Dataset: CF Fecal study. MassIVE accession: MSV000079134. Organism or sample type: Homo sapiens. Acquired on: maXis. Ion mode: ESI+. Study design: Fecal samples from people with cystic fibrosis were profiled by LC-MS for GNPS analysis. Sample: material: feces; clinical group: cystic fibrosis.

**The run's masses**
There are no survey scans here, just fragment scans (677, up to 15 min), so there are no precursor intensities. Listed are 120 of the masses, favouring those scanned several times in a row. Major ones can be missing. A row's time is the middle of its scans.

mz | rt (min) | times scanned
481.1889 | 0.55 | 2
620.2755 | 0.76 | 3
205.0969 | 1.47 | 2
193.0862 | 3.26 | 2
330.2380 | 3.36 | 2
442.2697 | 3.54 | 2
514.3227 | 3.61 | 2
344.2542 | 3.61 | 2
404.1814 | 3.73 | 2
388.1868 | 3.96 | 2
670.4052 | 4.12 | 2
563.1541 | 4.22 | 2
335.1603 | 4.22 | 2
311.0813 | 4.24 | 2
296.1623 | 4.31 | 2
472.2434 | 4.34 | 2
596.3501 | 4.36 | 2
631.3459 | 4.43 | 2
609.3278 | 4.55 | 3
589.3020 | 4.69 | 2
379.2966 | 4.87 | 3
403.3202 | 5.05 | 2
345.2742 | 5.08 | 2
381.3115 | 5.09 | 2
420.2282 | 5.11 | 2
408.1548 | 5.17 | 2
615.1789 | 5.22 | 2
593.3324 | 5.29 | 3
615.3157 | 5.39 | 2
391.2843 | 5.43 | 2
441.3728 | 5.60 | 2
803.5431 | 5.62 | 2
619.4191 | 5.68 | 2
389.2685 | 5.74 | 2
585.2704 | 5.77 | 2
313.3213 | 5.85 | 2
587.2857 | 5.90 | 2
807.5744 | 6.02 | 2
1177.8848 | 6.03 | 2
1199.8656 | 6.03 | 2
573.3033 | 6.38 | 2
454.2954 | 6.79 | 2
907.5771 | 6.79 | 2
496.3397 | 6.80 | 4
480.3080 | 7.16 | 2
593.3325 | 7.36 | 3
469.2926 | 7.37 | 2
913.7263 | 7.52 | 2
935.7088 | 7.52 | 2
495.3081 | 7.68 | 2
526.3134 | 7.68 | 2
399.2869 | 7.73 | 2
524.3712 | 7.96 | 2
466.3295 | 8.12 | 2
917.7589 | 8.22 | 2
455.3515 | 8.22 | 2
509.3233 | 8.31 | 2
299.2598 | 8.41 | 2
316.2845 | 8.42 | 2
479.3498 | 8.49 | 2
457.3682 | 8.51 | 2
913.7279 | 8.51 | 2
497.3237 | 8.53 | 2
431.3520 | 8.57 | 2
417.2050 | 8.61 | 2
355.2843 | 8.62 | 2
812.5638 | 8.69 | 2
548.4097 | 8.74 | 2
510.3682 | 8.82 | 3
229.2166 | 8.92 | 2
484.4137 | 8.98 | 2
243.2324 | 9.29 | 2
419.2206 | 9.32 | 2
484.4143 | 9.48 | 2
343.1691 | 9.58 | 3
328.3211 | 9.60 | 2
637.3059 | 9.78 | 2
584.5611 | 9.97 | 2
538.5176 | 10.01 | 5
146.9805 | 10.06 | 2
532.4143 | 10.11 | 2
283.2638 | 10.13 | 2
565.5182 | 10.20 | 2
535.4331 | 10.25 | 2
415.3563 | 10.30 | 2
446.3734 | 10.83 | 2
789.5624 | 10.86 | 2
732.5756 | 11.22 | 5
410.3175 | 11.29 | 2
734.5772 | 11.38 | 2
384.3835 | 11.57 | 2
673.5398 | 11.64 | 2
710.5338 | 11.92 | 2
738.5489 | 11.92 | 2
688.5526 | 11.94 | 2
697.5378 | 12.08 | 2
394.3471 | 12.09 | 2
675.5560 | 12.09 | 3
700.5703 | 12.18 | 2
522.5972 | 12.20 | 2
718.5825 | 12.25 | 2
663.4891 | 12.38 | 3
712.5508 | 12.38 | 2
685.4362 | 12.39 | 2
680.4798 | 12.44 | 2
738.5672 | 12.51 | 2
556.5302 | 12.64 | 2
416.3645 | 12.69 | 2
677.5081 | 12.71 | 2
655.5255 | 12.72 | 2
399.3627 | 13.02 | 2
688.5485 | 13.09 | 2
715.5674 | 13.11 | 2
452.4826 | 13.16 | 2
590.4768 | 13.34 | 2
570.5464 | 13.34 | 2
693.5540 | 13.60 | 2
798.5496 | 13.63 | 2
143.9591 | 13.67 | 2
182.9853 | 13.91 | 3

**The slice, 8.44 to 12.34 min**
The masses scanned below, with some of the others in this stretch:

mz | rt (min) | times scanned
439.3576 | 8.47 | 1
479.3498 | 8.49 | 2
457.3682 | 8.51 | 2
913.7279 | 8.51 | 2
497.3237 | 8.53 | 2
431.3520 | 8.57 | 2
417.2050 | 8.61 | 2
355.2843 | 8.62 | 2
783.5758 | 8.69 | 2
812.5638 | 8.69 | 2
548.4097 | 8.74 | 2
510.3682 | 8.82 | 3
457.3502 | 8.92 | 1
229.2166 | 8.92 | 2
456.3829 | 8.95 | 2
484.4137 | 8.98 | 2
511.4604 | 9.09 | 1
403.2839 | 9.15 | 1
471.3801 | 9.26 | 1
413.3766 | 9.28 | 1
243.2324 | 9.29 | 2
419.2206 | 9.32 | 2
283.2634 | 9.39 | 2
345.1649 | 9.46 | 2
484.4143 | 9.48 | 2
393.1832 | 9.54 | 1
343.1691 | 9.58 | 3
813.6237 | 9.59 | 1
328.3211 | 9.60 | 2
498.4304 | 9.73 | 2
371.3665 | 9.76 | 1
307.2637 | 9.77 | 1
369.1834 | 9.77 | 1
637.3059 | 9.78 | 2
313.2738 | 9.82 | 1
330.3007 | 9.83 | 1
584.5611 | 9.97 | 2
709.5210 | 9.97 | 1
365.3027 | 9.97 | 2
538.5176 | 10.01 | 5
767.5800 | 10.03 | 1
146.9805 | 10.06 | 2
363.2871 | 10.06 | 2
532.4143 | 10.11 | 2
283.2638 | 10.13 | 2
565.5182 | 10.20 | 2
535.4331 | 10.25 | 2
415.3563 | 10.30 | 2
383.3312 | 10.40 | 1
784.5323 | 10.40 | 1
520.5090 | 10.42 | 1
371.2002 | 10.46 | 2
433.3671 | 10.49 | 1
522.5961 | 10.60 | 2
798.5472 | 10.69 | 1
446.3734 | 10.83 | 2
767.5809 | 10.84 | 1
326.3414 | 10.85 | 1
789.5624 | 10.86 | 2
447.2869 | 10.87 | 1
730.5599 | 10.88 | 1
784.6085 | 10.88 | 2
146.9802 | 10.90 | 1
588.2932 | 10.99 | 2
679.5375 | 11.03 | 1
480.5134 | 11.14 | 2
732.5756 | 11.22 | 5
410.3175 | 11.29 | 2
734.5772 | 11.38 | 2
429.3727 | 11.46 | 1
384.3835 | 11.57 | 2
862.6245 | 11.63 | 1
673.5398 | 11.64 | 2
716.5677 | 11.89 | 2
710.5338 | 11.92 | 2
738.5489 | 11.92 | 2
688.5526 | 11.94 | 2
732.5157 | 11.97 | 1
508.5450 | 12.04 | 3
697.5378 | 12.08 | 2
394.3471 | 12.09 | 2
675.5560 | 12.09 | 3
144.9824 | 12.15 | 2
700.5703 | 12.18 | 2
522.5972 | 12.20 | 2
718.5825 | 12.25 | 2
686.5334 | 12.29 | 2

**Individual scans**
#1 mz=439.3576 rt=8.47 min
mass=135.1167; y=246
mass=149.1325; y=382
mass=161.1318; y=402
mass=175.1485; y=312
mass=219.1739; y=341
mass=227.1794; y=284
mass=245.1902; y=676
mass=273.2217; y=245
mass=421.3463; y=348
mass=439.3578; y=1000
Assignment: Ion formula C30H47O2+; adduct and structure open.
Assigned peaks:
135.1167 = C10H15+
149.1325 = C11H17+
161.1318 = C12H17+
175.1485 = C13H19+
219.1739 = C15H23O+
227.1794 = C17H23+
245.1902 = C17H25O+
273.2217 = C19H29O+
421.3463 = C30H45O+ loss of H2O
439.3578 = C30H47O2+ precursor

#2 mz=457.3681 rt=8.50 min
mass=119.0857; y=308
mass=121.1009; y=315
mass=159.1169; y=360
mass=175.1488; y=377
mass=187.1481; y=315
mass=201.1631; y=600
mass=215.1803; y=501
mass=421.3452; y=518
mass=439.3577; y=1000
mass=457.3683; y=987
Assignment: Ion formula C30H49O3+; adduct and structure open.
Assigned peaks:
119.0857 = C9H11+
121.1009 = C9H13+
159.1169 = C12H15+
175.1488 = C13H19+
187.1481 = C14H19+
201.1631 = C15H21+
215.1803 = C16H23+
421.3452 = C30H45O+ loss of 2 H2O
439.3577 = C30H47O2+ loss of H2O
457.3683 = C30H49O3+ precursor

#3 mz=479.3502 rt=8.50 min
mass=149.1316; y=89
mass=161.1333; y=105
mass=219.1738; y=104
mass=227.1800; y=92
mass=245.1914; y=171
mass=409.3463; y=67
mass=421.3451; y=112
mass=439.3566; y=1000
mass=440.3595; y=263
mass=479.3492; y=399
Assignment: Ion C30H48NaO3+, likely [M+Na]+ of C30H48O3; structure open.
Structure candidates for C30H48O3 [M+Na]+, most likely first:
Trametenolic acid, CC(C)=CCCC(C(=O)O)C1CCC2(C)C3=C(CCC12C)C1(C)CCC(O)C(C)(C)C1CC3 (4%)
Oleanolic acid, CC1(C)CCC2(C(=O)O)CCC3(C)C(=CCC4C5(C)CCC(O)C(C)(C)C5CCC43C)C2C1 (4%)
Ganoderique acid Z, CC(=CCCC(C)C1CCC2(C)C3=C(CCC12C)C1(C)CCC(O)C(C)(C)C1CC3)C(=O)O (4%)
Bryonolic acid, CC1(C(=O)O)CCC2(C)CCC3(C)C4=C(CCC3(C)C2C1)C1(C)CCC(O)C(C)(C)C1CC4 (4%)
Katonic acid, CC1(C(=O)O)CCC2(C)CCC3(C)C(=CCC4C5(C)CCC(O)C(C)(C)C5CCC43C)C2C1 (3%)
not listed (81%)
Assigned peaks:
149.1316 = C11H17+
161.1333 = C12H17+
219.1738 = C15H23O+
227.1800 = C17H23+
409.3463 = C29H45O+ loss of CH3NaO2
479.3492 = C30H48NaO3+ precursor

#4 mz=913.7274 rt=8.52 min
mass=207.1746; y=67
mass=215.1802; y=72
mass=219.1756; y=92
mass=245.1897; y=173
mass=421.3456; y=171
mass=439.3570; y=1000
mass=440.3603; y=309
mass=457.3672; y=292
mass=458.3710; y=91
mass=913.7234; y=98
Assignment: Comes out with scan 3, and the two masses fit one molecule, C30H48O3, as [M+Na]+ there and [2M+H]+ here. That would make the ion C60H97O6+.
Assigned peaks:
207.1746 = C14H23O+
215.1802 = C16H23+
245.1897 = C17H25O+
421.3456 = C30H45O+
439.3570 = C30H47O2+
457.3672 = C30H49O3+
913.7234 = C60H97O6+ precursor

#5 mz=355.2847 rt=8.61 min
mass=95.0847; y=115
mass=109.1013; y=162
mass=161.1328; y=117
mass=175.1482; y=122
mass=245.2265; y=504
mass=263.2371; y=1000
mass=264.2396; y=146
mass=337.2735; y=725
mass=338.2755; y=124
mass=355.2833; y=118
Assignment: Ion C21H39O4+, likely [M+H]+ of C21H38O4; structure open. Class: Fatty Acyls.
Assigned peaks:
95.0847 = C7H11+
109.1013 = C8H13+
161.1328 = C12H17+
175.1482 = C13H19+
245.2265 = C18H29+
263.2371 = C18H31O+ loss of C3H8O3
337.2735 = C21H37O3+ loss of H2O
355.2833 = C21H39O4+ precursor

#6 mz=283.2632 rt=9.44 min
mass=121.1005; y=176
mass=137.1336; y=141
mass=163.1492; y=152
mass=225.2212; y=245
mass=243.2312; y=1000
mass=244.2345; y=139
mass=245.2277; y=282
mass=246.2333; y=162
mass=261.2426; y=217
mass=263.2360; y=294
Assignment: Ion formula C18H35O2+; adduct and structure open.
Structure candidates for C18H34O2 [M+H]+, most likely first:
11E-Hexadecenyl acetate, CCCCC=CCCCCCCCCCCOC(C)=O (16%)
10Z-Hexadecenyl acetate, CCCCCC=CCCCCCCCCCOC(C)=O (6%)
9E-hexadecenyl acetate, CCCCCCC=CCCCCCCCCOC(C)=O (5%)
not listed (73%)
Assigned peaks:
121.1005 = C9H13+
225.2212 = C15H29O+ loss of C3H6O
243.2312 = C15H31O2+ loss of C3H4
246.2333 = C18H30+•

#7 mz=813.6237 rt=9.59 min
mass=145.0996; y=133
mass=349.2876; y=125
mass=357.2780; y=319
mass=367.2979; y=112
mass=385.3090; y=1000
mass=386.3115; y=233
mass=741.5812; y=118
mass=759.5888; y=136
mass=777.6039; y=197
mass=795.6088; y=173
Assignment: Precursor loses 2 H2O to 777.6039, 3 H2O to 759.5888.

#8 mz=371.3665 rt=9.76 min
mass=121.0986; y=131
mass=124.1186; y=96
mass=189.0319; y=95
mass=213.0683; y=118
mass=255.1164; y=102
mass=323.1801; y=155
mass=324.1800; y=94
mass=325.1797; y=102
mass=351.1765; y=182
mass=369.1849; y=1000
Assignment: Unassigned.

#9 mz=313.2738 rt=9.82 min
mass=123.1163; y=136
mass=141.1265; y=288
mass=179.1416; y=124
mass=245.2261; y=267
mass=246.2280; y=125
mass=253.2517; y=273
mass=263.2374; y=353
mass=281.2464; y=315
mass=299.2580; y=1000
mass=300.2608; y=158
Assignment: Ion C19H37O3+, likely [M+H]+ of C19H36O3; structure open. Class: Fatty Acyls.
Structure candidates for C19H36O3 [M+H]+, most likely first:
Methyl 10-oxooctadecanoate, CCCCCCCCC(=O)CCCCCCCCC(=O)OC (44%)
not listed (56%)
Assigned peaks:
123.1163 = C9H15+
141.1265 = C9H17O+
245.2261 = C18H29+
253.2517 = C17H33O+ loss of C2H4O2
263.2374 = C18H31O+
281.2464 = C18H33O2+ loss of CH4O
299.2580 = C18H35O3+ loss of CH2

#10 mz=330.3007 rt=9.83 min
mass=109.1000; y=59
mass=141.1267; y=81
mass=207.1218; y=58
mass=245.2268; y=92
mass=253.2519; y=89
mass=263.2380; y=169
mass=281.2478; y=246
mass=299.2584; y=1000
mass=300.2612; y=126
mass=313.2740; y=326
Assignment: Appears at about the same time as scan 9, and the two masses fit one molecule, C19H36O3, as [M+H]+ there and [M+NH4]+ here. That would make the ion C19H40NO3+.
Structure candidates for C19H36O3 [M+NH4]+, most likely first:
Methyl 10-oxooctadecanoate, CCCCCCCCC(=O)CCCCCCCCC(=O)OC (26%)
Methyl 12-oxooctadecanoate, CCCCCCC(=O)CCCCCCCCCCC(=O)OC (5%)
Methyl 9-oxooctadecanoate, CCCCCCCCCC(=O)CCCCCCCC(=O)OC (3%)
not listed (66%)
Assigned peaks:
141.1267 = C9H17O+
245.2268 = C18H29+
253.2519 = C17H33O+ loss of C2H7NO2
263.2380 = C18H31O+
281.2478 = C18H33O2+
299.2584 = C18H35O3+ loss of CH5N
313.2740 = C19H37O3+ loss of NH3

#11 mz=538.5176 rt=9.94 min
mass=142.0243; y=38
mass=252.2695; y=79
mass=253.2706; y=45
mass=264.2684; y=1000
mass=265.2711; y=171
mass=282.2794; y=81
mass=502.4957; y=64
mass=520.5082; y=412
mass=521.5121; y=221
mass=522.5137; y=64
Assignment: Level 3: Cer 18:1;O2/16:0 | C34H67NO3 | [M+H]+.
Assigned peaks:
252.2695 = C17H34N+
264.2684 = C18H34N+
282.2794 = C18H36NO+
502.4957 = C34H64NO+ loss of 2 H2O
520.5082 = C34H66NO2+ loss of H2O

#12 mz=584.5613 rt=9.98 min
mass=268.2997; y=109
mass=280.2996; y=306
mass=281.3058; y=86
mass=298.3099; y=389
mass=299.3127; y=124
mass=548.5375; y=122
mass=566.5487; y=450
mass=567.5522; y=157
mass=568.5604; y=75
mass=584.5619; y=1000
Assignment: Ion C36H74NO4+, likely [M+H]+ of C36H73NO4; structure open. Class: Sphingolipids.
Assigned peaks:
268.2997 = C18H38N+
280.2996 = C19H38N+
298.3099 = C19H40NO+
548.5375 = C36H70NO2+ loss of 2 H2O
566.5487 = C36H72NO3+ loss of H2O
584.5619 = C36H74NO4+ precursor

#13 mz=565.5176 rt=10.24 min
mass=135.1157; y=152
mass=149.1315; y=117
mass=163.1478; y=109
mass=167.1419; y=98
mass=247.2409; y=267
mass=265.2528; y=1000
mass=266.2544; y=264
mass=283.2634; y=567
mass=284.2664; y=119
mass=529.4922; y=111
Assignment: Ion formula C36H69O4+; adduct and structure open. Class: Fatty Acyls.
Assigned peaks:
149.1315 = C11H17+
163.1478 = C12H19+
247.2409 = C18H31+
265.2528 = C18H33O+
283.2634 = C18H35O2+

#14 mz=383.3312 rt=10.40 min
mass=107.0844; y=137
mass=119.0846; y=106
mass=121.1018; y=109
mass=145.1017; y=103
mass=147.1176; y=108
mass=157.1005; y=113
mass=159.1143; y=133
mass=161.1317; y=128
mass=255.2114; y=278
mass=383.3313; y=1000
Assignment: Ion formula C27H43O+; adduct and structure open.

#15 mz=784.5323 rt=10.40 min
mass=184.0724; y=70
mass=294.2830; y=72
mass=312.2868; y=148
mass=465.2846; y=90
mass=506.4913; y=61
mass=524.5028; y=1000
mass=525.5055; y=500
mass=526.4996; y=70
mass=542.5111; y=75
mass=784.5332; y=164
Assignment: Ion C39H79NO12P+, likely [M+H]+ of C39H78NO12P; structure open. Class: Sphingolipids.
Assigned peaks:
184.0724 = C5H15NO4P+
506.4913 = C33H64NO2+
524.5028 = C33H66NO3+
526.4996 = C36H64NO+
542.5111 = C33H68NO4+
784.5332 = C39H79NO12P+ precursor

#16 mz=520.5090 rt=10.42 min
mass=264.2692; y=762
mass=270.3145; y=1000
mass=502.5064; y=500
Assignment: Ion formula C34H66NO2+; adduct and structure open.
Assigned peaks:
264.2692 = C18H34N+
270.3145 = C18H40N+

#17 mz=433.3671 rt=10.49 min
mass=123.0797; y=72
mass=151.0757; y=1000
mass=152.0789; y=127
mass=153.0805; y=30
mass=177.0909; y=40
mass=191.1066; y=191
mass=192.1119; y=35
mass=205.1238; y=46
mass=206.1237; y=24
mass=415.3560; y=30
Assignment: Ion C28H49O3+, likely [M+H]+ of C28H48O3; structure open. Class: Prenol lipids.
Assigned peaks:
123.0797 = C8H11O+
151.0757 = C9H11O2+
177.0909 = C11H13O2+
191.1066 = C12H15O2+

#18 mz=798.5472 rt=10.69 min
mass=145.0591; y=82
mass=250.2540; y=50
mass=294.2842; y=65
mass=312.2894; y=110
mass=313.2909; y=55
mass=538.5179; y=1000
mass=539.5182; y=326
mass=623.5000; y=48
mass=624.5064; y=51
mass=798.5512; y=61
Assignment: Ion C40H81NO12P+, likely [M+H]+ of C40H80NO12P; structure open. Class: Sphingolipids.
Assigned peaks:
250.2540 = C17H32N+
312.2894 = C19H38NO2+
538.5179 = C34H68NO3+
623.5000 = C34H72O7P+
624.5064 = C33H70NO9+
798.5512 = C40H81NO12P+ precursor

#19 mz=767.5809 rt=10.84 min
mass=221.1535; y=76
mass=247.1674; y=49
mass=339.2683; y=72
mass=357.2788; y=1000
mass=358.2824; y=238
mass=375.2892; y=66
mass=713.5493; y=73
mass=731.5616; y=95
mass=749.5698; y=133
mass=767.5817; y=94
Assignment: Ion formula C48H79O7+; adduct and structure open.
Assigned peaks:
221.1535 = C14H21O2+
339.2683 = C24H35O+
357.2788 = C24H37O2+
375.2892 = C24H39O3+
713.5493 = C48H73O4+ loss of 3 H2O
731.5616 = C48H75O5+ loss of 2 H2O
749.5698 = C48H77O6+ loss of H2O
767.5817 = C48H79O7+ precursor

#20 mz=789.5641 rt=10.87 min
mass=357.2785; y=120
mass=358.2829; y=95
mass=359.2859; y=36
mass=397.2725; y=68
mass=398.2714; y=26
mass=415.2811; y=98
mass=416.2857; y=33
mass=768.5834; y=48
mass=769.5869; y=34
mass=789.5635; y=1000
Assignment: [M+Na]+ of C48H78O7; a weak lead is CC(CCC(=O)OC1CCC2(C)C(CCC3C2CC(O)C2(C)C(C(C)CCC(=O)O)CCC32)C1)C1CCC2C3CCC4CC(O)CCC4(C)C3CC(O)C12C or something close to it. Class: Steroids and steroid derivatives. This ion alone may not settle the call.
Assigned peaks:
357.2785 = C24H37O2+
415.2811 = C24H40NaO4+
789.5635 = C48H78NaO7+ precursor

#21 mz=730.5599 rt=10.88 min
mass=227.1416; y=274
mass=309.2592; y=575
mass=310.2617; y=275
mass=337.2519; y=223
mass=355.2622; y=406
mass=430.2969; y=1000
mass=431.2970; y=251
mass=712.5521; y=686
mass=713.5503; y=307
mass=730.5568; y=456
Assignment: Ion C44H76NO7+, likely [M+H]+ of C44H75NO7; structure open. Class: Steroids and steroid derivatives.
Structure candidates for C44H75NO7 [M+H]+, most likely first:
CCCCCCC(O)CCCCCCCCCCC(=O)OC1CCC2(C)C(CCC3C2CC(=O)C2(C)C(C(C)CCC(=O)NCC(=O)O)CCC32)C1 (in silico) (22%)
not listed (78%)
Assigned peaks:
309.2592 = C23H33+
337.2519 = C24H33O+
355.2622 = C24H35O2+
430.2969 = C26H40NO4+
712.5521 = C44H74NO6+ loss of H2O
730.5568 = C44H76NO7+ precursor

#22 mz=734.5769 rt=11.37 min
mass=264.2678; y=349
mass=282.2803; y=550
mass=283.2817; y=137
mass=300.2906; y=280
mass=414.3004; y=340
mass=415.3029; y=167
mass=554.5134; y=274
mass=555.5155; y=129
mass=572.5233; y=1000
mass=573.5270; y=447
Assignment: Ion C40H80NO10+, likely [M+H]+ of C40H79NO10; structure open. Class: Sphingolipids.
Assigned peaks:
264.2678 = C18H34N+
282.2803 = C18H36NO+
300.2906 = C18H38NO2+
554.5134 = C34H68NO4+
572.5233 = C34H70NO5+

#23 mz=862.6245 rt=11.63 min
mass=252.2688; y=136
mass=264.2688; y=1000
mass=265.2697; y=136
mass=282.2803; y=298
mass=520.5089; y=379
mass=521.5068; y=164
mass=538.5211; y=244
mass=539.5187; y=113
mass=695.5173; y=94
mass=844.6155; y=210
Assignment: Tentative: Hex2Cer 18:1;O2/16:0 (C46H87NO13, [M+H]+). (dihexosylceramide).
Assigned peaks:
252.2688 = C17H34N+
264.2688 = C18H34N+
282.2803 = C18H36NO+
520.5089 = C34H66NO2+
538.5211 = C34H68NO3+
844.6155 = C46H86NO12+ loss of H2O

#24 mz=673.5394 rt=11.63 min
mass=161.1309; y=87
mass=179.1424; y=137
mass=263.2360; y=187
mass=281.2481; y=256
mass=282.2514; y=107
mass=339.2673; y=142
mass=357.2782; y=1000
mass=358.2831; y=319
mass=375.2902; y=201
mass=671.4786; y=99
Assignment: [M+H]+ of C42H72O6; probably CCCCCCCCC=CCCCCCCCC(=O)OC1CCC2(C)C(C1)CC(O)C1C2CC(O)C2(C)C(C(C)CCC(=O)O)CCC12 or a near isomer. Class: Steroids and steroid derivatives.
Assigned peaks:
179.1424 = C12H19O+
263.2360 = C18H31O+
281.2481 = C18H33O2+
339.2673 = C24H35O+
357.2782 = C24H37O2+
375.2902 = C24H39O3+

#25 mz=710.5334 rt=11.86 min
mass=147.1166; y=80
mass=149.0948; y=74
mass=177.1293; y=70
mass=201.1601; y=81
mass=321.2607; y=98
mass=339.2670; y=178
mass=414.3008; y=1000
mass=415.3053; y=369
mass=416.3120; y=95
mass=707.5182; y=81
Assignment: Ion C42H73NNaO6+, likely [M+Na]+ of C42H73NO6; structure open. This ion alone may not settle the call.
Assigned peaks:
147.1166 = C11H15+
414.3008 = C26H40NO3+
416.3120 = C24H43NNaO3+

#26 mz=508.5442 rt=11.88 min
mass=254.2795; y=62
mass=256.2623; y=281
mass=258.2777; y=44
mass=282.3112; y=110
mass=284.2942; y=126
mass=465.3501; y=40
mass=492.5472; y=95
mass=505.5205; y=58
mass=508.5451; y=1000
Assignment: Tentative composition C34H70NO+.
Structure candidates for C34H69NO [M+H]+, most likely first:
N-octadecylhexadecanamide, CCCCCCCCCCCCCCCCCCNC(=O)CCCCCCCCCCCCCCC (22%)
N-hexadecyloctadecan-1-imine oxide, CCCCCCCCCCCCCCCCCC=[N+]([O-])CCCCCCCCCCCCCCCC (10%)
N-hexadecyloctadecanamide, CCCCCCCCCCCCCCCCCC(=O)NCCCCCCCCCCCCCCCC (3%)
not listed (65%)
Assigned peaks:
256.2623 = C16H34NO+
258.2777 = C16H36NO+
284.2942 = C18H38NO+
508.5451 = C34H70NO+ precursor

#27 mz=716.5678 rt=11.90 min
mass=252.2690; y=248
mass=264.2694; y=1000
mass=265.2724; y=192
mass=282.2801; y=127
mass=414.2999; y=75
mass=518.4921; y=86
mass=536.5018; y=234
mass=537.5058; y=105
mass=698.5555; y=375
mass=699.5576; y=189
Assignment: Level 3: C40H77NO9 | [M+H]+ | HexCer 34:1;O3 or isomer.
Assigned peaks:
252.2690 = C17H34N+
264.2694 = C18H34N+
282.2801 = C18H36NO+
518.4921 = C34H64NO2+
536.5018 = C34H66NO3+
698.5555 = C40H76NO8+ loss of H2O

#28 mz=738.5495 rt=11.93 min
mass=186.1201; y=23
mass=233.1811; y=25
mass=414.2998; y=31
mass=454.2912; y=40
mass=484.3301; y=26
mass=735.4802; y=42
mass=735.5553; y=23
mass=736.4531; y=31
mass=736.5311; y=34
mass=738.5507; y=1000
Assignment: Appears at about the same time as scan 27, and together they fit one molecule, C40H77NO9, as [M+H]+ there and [M+Na]+ here. That would make the ion C40H77NNaO9+.

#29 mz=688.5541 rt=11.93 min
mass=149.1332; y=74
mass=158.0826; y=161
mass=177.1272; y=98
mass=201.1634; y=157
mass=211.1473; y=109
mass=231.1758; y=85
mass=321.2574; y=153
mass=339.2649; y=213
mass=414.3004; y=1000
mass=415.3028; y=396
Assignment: Comes out with scan 25, and together they fit one molecule, C42H73NO6, as [M+Na]+ there and [M+H]+ here. [M+H]+ of C42H73NO6; a weak lead is CCCCCCCCCCCCCCCC(=O)OC1CCC2(C)C(CCC3C2CC(O)C2(C)C(C(C)CCC(=O)NCC(=O)O)CCC32)C1 or something close to it.
Structure candidates for C42H73NO6 [M+H]+, most likely first:
CCCCCCCCCCCCCCCC(=O)OC1CCC2(C)C(CCC3C2CC(O)C2(C)C(C(C)CCC(=O)NCC(=O)O)CCC32)C1 (20%)
CCCCCCCCCCCCCCCC(=O)OC1CC2C(CCC3CC(O)CCC32C)C2CCC(C(C)CCC(=O)NCC(=O)O)C12C (in silico) (7%)
CCCCCCCCCCCCCCCC(=O)OC1CC2CC(O)CCC2(C)C2CCC3(C)C(C(C)CCC(=O)NCC(=O)O)CCC3C12 (in silico) (3%)
not listed (70%)
Assigned peaks:
149.1332 = C11H17+
177.1272 = C12H17O+
201.1634 = C15H21+
211.1473 = C16H19+
321.2574 = C24H33+
414.3004 = C26H40NO3+

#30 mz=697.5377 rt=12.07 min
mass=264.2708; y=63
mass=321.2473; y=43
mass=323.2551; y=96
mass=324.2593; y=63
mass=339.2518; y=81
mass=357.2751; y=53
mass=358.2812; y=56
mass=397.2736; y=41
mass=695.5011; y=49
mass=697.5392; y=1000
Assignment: Tentative composition C42H74NaO6+. A better scan would help confirm this.

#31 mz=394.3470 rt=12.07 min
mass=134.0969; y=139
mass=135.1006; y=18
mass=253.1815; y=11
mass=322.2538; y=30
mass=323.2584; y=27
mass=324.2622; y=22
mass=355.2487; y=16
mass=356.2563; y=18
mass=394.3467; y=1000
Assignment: [M+H]+ of C28H43N, probably DODPA, CC(C)(C)CC(C)(C)c1ccc(Nc2ccc(C(C)(C)CC(C)(C)C)cc2)cc1. Class: Benzene and substituted derivatives. A better scan would help confirm this.
Structure candidates for C28H43N [M+H]+, most likely first:
DODPA, CC(C)(C)CC(C)(C)c1ccc(Nc2ccc(C(C)(C)CC(C)(C)C)cc2)cc1 (72%)
CCC(C)CC(C)(C)c1ccc(Nc2ccc(C(C)(C)CC(C)(C)C)cc2)cc1 (7%)
not listed (21%)
Assigned peaks:
134.0969 = C9H12N+
322.2538 = C23H32N+ (*C(C)(C)c1ccc(Nc2ccc(C(C)(C)CC(C)(C)C)cc2)cc1)
394.3467 = C28H44N+ precursor

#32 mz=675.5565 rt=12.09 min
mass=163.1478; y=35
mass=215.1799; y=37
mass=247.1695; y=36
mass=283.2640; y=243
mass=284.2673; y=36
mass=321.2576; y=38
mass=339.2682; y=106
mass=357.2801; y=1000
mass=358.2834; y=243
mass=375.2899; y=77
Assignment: Ion C42H75O6+, likely [M+H]+ of C42H74O6; structure open. Class: Steroids and steroid derivatives.
Structure candidates for C42H74O6 [M+H]+, most likely first:
CCCCCCC(O)CCCCCCCCCCC(=O)OC1CCC2(C)C(CCC3C2CC(O)C2(C)C(C(C)CCC(=O)O)CCC32)C1 (in silico) (8%)
CCCCCCC(O)CCCCCCCCCCC(=O)OC1CCC2(C)C(C1)CC(O)C1C2CCC2(C)C(C(C)CCC(=O)O)CCC12 (in silico) (6%)
not listed (86%)
Assigned peaks:
283.2640 = C18H35O2+
339.2682 = C24H35O+
357.2801 = C24H37O2+
375.2899 = C24H39O3+

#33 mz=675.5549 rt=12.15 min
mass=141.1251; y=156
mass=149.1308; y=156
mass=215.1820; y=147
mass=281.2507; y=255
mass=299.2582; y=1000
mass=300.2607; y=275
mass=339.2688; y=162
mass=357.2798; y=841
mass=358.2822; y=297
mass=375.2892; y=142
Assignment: Ion C42H75O6+, likely [M+H]+ of C42H74O6; structure open. A better scan would help confirm this.
Structure candidates for C42H74O6 [M+H]+, most likely first:
CCCCCCC(O)CCCCCCCCCCC(=O)OC1CCC2(C)C(CCC3C2CC(O)C2(C)C(C(C)CCC(=O)O)CCC32)C1 (in silico) (7%)
CCCCCCC(O)CCCCCCCCCCC(=O)OC1CCC2(C)C(C1)CC(O)C1C2CCC2(C)C(C(C)CCC(=O)O)CCC12 (in silico) (5%)
not listed (88%)
Assigned peaks:
299.2582 = C18H35O3+
339.2688 = C24H35O+
357.2798 = C24H37O2+
375.2892 = C24H39O3+

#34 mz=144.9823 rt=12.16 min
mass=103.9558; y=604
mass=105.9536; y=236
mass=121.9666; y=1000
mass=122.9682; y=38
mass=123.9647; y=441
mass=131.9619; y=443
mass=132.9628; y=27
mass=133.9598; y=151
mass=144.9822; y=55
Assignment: Likely inorganic or metal-containing ion.

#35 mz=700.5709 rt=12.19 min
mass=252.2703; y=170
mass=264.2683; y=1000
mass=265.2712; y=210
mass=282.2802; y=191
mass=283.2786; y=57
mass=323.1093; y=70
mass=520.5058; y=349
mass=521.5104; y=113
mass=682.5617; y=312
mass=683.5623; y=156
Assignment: Fragments are those of a hexosylceramide. Mass fits HexCer 18:1;O2/16:0, C40H77NO8, as [M+H]+.
Assigned peaks:
264.2683 = C18H34N+
282.2802 = C18H36NO+
520.5058 = C34H66NO2+
682.5617 = C40H76NO7+ loss of H2O

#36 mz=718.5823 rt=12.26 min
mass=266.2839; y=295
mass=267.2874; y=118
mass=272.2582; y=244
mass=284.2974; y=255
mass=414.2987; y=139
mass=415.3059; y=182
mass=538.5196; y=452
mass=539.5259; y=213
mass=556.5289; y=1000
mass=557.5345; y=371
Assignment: Tentatively the lipid HexCer 34:0;O3 (C40H79NO9, [M+H]+).
Assigned peaks:
266.2839 = C18H36N+
272.2582 = C16H34NO2+
415.3059 = C23H43O6+
538.5196 = C34H68NO3+
556.5289 = C34H70NO4+

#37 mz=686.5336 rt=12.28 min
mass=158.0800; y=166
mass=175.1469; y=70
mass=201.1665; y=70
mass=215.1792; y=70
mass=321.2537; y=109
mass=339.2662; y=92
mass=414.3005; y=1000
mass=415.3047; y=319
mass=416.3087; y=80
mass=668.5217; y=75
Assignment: Ion C42H72NO6+, likely [M+H]+ of C42H71NO6; structure open.
Assigned peaks:
215.1792 = C16H23+
339.2662 = C24H35O+
414.3005 = C26H40NO3+
668.5217 = C42H70NO5+ loss of H2O

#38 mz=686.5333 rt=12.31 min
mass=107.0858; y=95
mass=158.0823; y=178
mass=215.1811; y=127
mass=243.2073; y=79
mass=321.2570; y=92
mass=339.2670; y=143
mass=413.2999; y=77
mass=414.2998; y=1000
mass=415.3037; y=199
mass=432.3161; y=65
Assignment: Ion C42H72NO6+, likely [M+H]+ of C42H71NO6; structure open. Class: Steroids and steroid derivatives.
Assigned peaks:
107.0858 = C8H11+
321.2570 = C24H33+
339.2670 = C24H35O+
414.2998 = C26H40NO3+

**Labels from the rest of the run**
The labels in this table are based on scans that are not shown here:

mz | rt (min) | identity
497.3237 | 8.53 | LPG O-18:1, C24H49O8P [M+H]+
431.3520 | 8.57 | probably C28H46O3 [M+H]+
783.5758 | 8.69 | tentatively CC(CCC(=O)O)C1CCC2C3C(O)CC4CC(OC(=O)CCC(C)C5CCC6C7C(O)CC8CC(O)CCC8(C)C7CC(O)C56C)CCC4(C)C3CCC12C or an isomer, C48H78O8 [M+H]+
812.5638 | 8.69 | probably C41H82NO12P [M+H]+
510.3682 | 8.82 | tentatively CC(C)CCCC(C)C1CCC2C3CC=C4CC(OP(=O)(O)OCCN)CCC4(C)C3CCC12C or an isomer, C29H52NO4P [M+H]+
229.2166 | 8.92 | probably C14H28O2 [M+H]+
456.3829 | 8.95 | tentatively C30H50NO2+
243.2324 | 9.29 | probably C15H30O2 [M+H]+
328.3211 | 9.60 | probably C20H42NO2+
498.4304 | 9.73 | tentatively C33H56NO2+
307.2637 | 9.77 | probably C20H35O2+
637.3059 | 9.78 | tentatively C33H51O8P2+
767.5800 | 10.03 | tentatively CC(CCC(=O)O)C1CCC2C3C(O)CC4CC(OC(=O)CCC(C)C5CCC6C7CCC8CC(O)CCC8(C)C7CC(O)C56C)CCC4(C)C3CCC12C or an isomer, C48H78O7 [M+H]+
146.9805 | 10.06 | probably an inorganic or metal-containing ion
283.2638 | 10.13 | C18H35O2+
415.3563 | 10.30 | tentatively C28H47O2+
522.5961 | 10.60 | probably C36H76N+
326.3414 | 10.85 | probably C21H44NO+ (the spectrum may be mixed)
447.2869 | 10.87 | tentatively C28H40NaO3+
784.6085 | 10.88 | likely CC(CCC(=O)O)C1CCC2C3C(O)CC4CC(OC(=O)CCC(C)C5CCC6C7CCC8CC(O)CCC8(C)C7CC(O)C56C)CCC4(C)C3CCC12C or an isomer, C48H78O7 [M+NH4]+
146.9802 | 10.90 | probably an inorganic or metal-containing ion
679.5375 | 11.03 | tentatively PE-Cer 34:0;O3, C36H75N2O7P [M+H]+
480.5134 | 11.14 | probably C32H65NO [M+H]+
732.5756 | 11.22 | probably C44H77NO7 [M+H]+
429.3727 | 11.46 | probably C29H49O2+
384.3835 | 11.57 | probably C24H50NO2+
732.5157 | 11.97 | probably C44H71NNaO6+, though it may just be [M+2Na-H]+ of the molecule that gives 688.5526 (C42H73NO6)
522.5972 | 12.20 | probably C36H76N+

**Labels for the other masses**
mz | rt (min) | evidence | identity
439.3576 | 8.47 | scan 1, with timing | probably [M+H-H2O]+ of the molecule that gives 479.3498 (C30H48O3)
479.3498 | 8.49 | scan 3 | probably C30H48O3 [M+Na]+
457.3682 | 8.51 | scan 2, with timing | probably [M+H]+ of the molecule that gives 479.3498 (C30H48O3)
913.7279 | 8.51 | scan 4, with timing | probably [2M+H]+ of the molecule that gives 479.3498 (C30H48O3)
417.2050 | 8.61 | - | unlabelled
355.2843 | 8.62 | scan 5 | probably C21H38O4 [M+H]+
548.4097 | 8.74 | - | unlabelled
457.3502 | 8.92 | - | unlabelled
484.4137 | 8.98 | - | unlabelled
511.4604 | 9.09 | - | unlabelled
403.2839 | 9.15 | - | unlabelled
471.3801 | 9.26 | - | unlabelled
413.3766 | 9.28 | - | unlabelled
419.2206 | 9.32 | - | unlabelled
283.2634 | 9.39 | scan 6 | C18H35O2+
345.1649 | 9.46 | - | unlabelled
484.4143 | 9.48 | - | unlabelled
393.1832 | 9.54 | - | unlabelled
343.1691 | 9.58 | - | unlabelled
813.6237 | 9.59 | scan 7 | unlabelled
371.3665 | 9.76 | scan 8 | unlabelled
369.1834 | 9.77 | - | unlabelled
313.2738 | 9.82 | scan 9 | probably C19H36O3 [M+H]+
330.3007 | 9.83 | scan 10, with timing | probably [M+NH4]+ of the molecule that gives 313.2738 (C19H36O3)
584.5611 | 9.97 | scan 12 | probably C36H73NO4 [M+H]+
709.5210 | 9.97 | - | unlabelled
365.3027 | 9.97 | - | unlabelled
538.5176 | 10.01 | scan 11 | Cer 18:1;O2/16:0, C34H67NO3 [M+H]+
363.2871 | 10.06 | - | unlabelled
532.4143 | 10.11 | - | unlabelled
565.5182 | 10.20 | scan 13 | C36H69O4+
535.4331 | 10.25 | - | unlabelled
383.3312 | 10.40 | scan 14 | probably C27H43O+
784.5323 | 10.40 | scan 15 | probably C39H78NO12P [M+H]+
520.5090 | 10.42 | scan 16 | C34H66NO2+
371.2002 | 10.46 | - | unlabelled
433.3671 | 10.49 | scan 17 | probably C28H48O3 [M+H]+
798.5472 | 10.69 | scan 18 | probably C40H80NO12P [M+H]+
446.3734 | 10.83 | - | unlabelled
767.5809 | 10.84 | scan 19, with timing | probably [M+H]+ of the molecule that gives 784.6085 (C48H78O7)
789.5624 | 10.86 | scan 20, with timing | tentatively CC(CCC(=O)OC1CCC2(C)C(CCC3C2CC(O)C2(C)C(C(C)CCC(=O)O)CCC32)C1)C1CCC2C3CCC4CC(O)CCC4(C)C3CC(O)C12C or an isomer, C48H78O7 [M+Na]+, though it may just be [M+Na]+ of the molecule that gives 784.6085 (C48H78O7)
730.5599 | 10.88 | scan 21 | probably C44H75NO7 [M+H]+
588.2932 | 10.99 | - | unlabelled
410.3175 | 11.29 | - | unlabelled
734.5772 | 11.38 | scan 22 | probably C40H79NO10 [M+H]+
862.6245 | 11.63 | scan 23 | tentatively Hex2Cer 18:1;O2/16:0 or an isomer, C46H87NO13 [M+H]+
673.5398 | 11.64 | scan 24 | likely CCCCCCCCC=CCCCCCCCC(=O)OC1CCC2(C)C(C1)CC(O)C1C2CC(O)C2(C)C(C(C)CCC(=O)O)CCC12 or an isomer, C42H72O6 [M+H]+
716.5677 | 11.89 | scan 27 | tentatively HexCer 34:1;O3 or an isomer, C40H77NO9 [M+H]+
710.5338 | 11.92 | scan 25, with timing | probably [M+Na]+ of the molecule that gives 688.5526 (C42H73NO6)
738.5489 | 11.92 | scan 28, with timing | probably [M+Na]+ of the molecule that gives 716.5677 (tentatively HexCer 34:1;O3 or an isomer)
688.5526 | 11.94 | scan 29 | tentatively CCCCCCCCCCCCCCCC(=O)OC1CCC2(C)C(CCC3C2CC(O)C2(C)C(C(C)CCC(=O)NCC(=O)O)CCC32)C1 or an isomer, C42H73NO6 [M+H]+
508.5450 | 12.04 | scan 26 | tentatively C34H70NO+
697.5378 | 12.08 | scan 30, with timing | probably [M+Na]+ of the molecule that gives 675.5560 (C42H74O6)
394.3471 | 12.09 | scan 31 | likely DODPA, C28H43N [M+H]+, usually a lab contaminant
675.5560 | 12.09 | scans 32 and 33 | probably C42H74O6 [M+H]+
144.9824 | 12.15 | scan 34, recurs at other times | probably an inorganic or metal-containing ion (perhaps background, or a peak's tail)
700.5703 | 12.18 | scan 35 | HexCer 18:1;O2/16:0, C40H77NO8 [M+H]+
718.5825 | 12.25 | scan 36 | tentatively HexCer 34:0;O3, C40H79NO9 [M+H]+
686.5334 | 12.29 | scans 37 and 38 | probably C42H71NO6 [M+H]+

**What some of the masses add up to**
- At 8.49 min, 4 masses probably come from one molecule, C30H48O3: 479.3498 [M+Na]+, 457.3682 [M+H]+, 439.3576 [M+H-H2O]+ and 913.7279 [2M+H]+.
- At 9.82 min, 2 masses probably come from one molecule, C19H36O3: 313.2738 [M+H]+ and 330.3007 [M+NH4]+.
- At 10.88 min, 2 masses probably come from one molecule, likely CC(CCC(=O)O)C1CCC2C3C(O)CC4CC(OC(=O)CCC(C)C5CCC6C7CCC8CC(O)CCC8(C)C7CC(O)C56C)CCC4(C)C3CCC12C or an isomer (C48H78O7): 784.6085 [M+NH4]+ and 767.5809 [M+H]+.
- At 11.89 min, 2 masses probably come from one molecule, tentatively HexCer 34:1;O3 or an isomer (C40H77NO9): 716.5677 [M+H]+ and 738.5489 [M+Na]+.
- At 11.94 min, 2 masses probably come from one molecule, tentatively CCCCCCCCCCCCCCCC(=O)OC1CCC2(C)C(CCC3C2CC(O)C2(C)C(C(C)CCC(=O)NCC(=O)O)CCC32)C1 or an isomer (C42H73NO6): 688.5526 [M+H]+ and 710.5338 [M+Na]+.
- At 12.09 min, 2 masses probably come from one molecule, C42H74O6: 675.5560 [M+H]+ and 697.5378 [M+Na]+.